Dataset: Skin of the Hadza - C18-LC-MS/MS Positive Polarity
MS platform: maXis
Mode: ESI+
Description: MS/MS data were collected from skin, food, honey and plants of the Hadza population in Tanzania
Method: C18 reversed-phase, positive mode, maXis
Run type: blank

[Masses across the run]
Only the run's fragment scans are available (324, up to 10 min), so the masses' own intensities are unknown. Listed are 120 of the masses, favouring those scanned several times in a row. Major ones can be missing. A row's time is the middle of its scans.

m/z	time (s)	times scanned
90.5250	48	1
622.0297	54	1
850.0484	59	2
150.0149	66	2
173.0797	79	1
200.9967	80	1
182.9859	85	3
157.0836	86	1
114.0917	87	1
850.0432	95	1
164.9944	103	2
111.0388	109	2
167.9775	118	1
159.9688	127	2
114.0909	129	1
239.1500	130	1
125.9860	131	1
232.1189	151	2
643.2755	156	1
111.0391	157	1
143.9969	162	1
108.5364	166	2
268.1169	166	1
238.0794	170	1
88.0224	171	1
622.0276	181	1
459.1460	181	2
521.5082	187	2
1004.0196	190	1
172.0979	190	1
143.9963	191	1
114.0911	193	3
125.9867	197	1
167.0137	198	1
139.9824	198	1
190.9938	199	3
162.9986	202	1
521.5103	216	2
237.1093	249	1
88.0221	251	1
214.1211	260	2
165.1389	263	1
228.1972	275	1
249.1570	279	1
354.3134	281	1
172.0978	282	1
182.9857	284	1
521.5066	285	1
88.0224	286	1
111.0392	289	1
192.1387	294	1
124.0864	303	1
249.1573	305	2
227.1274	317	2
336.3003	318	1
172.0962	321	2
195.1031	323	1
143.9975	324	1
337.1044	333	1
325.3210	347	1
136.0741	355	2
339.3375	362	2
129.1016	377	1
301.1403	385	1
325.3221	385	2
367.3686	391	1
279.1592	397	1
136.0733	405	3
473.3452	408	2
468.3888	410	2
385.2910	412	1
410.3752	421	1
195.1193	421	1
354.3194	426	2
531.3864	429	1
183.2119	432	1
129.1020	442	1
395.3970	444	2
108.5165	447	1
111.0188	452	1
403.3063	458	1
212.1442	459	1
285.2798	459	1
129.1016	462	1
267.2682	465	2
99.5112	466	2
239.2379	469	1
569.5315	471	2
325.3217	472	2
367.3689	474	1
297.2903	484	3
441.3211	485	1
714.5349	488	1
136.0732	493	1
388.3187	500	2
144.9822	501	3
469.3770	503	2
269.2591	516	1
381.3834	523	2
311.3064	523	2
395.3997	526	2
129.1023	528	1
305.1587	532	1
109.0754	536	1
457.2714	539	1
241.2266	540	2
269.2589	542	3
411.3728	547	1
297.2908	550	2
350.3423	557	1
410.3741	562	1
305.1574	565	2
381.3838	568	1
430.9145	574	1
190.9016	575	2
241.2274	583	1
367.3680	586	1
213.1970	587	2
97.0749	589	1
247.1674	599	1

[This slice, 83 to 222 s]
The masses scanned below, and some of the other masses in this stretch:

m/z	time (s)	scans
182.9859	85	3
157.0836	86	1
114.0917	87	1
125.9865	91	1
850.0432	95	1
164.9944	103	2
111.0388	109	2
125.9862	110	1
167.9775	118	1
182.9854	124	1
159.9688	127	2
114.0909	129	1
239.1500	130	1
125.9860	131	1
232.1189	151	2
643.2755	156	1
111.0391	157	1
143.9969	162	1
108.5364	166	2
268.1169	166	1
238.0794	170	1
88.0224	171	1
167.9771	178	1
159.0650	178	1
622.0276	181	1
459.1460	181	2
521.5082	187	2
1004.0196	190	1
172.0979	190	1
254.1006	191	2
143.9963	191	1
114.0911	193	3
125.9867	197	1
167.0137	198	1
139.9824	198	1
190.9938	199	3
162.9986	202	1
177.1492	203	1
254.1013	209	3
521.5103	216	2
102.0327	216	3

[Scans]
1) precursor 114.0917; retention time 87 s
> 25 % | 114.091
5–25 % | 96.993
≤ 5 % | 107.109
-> The ion is C6H12NO+. A better scan would help confirm this.

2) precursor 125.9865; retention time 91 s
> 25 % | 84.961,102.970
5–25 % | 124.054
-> Likely inorganic or metal-containing ion. A better scan would help confirm this. (p = 0.70)

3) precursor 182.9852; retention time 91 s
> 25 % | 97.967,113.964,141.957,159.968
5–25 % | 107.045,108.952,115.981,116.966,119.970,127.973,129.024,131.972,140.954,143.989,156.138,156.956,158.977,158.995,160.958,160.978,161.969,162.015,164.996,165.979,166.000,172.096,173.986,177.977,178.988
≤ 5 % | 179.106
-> Likely inorganic or metal-containing ion. (p = 0.80)

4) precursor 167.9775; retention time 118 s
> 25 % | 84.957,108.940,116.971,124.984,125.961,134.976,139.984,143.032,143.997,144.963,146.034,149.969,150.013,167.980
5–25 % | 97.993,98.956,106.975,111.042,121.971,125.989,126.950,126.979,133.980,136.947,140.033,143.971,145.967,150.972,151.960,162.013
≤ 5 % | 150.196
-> Mass differences fit CO to 139.984, CH2O2 to 121.971.

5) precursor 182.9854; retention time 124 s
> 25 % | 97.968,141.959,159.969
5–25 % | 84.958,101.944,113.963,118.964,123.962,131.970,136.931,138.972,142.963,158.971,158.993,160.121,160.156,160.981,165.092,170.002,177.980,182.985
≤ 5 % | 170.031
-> Likely inorganic or metal-containing ion. (p = 0.80)

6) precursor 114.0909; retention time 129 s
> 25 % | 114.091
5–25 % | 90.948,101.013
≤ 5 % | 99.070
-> Ion formula probably C6H12NO+.

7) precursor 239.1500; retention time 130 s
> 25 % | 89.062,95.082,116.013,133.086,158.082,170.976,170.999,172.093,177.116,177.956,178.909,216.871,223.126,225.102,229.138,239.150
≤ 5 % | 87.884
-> Ion formula probably C10H23O6+. The call may need more than this one scan. Some main peaks are unassigned, so the spectrum may be mixed.

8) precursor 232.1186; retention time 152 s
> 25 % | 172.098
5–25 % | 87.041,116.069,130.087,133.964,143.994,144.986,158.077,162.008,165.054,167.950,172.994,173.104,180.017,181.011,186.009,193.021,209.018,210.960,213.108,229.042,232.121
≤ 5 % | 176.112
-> Ion C10H18NO5+, likely [M+H]+ of C10H17NO5; structure open. (p = 0.84).
Peak formulas, by exact mass:
  232.121 precursor
  172.098 C8H14NO3+ (loss of C2H4O2)
  165.054 C9H9O3+
  130.087 C6H12NO2+

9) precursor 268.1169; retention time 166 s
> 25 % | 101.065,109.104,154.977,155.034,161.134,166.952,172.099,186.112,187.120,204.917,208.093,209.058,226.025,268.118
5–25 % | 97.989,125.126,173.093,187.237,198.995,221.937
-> Ion formula probably C11H19NNaO5+. This ion alone may not settle the call. Some main peaks are unassigned, so the spectrum may be mixed.

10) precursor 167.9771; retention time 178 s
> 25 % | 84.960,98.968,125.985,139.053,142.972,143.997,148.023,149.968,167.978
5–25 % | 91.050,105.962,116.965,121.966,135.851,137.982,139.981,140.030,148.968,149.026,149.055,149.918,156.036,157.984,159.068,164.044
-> Mass differences fit H2O to 149.968, CO to 139.981.

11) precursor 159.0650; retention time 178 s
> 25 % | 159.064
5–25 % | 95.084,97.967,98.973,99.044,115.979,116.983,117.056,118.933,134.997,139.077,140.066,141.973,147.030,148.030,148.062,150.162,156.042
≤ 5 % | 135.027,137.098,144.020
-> Ion formula probably C7H11O4+. A better scan would help confirm this. Some main peaks are unassigned, so the spectrum may be mixed.

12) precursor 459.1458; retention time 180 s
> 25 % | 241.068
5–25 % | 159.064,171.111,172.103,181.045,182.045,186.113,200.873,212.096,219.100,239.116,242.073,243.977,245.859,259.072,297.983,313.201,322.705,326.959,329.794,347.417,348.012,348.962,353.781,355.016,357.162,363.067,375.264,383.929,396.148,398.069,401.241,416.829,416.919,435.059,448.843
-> Ion formula probably C18H28NaO12+. This ion alone may not settle the call. Some main peaks are unassigned, so the spectrum may be mixed.

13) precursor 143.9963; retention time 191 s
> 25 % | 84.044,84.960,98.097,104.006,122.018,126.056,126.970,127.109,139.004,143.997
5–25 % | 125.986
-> Mass differences fit NH3 to 126.970, H2O to 125.986.

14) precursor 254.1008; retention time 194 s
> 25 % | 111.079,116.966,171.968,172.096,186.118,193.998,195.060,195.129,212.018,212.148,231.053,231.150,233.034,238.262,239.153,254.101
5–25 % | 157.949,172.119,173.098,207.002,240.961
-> Ion formula probably C10H17NNaO5+. This ion alone may not settle the call. Some main peaks are unassigned, so the spectrum may be mixed.

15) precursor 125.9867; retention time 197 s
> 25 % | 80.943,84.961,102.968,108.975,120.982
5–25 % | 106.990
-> Probably not a sample metabolite as such: calcium adduct ion, CaC3H4NO2+. (p = 0.89)

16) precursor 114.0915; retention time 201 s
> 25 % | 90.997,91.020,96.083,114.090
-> The ion is C6H12NO+.

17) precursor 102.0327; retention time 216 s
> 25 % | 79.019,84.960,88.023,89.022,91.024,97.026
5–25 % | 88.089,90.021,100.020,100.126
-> Unknown.

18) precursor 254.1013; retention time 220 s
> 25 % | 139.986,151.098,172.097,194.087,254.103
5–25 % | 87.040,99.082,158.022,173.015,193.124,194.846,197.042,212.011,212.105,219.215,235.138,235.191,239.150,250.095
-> [M+Na]+ of C10H17NO5; best candidate, uncertain: 2-[acetyl(2-acetyloxyethyl)amino]ethyl acetate, CC(=O)OCCN(CCOC(C)=O)C(C)=O.

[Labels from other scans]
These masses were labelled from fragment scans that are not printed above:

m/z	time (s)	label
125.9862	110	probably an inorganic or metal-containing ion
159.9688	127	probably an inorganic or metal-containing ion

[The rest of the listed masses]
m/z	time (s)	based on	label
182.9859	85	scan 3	probably an inorganic or metal-containing ion
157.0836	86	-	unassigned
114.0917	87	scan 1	probably C6H12NO+
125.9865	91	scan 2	probably an inorganic or metal-containing ion
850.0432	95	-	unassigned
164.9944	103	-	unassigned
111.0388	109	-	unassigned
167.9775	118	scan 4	unassigned
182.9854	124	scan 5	probably an inorganic or metal-containing ion
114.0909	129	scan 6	tentatively C6H12NO+
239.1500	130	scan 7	tentatively C10H23O6+ (the spectrum may be mixed)
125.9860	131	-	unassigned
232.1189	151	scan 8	probably C10H17NO5 [M+H]+
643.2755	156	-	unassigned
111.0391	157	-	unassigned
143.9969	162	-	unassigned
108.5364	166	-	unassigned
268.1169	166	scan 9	tentatively C11H19NNaO5+ (the spectrum may be mixed)
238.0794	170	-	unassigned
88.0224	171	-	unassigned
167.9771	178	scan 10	unassigned
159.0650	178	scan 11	tentatively C7H11O4+ (the spectrum may be mixed)
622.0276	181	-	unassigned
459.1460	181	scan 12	tentatively C18H28NaO12+ (the spectrum may be mixed)
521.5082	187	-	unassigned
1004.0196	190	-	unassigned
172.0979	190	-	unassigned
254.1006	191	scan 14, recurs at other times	tentatively C10H17NNaO5+ (the spectrum may be mixed) (perhaps background, or a peak's tail)
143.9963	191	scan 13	unassigned
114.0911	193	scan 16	probably C6H12NO+
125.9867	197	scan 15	probably a calcium adduct ion
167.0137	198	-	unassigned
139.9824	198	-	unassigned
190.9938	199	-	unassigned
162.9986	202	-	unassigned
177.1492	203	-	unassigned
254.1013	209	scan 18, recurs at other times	tentatively 2-[acetyl(2-acetyloxyethyl)amino]ethyl acetate, C10H17NO5 [M+Na]+, usually a lab contaminant (perhaps background, or a peak's tail)
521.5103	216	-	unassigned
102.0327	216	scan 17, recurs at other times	unassigned (perhaps background, or a peak's tail)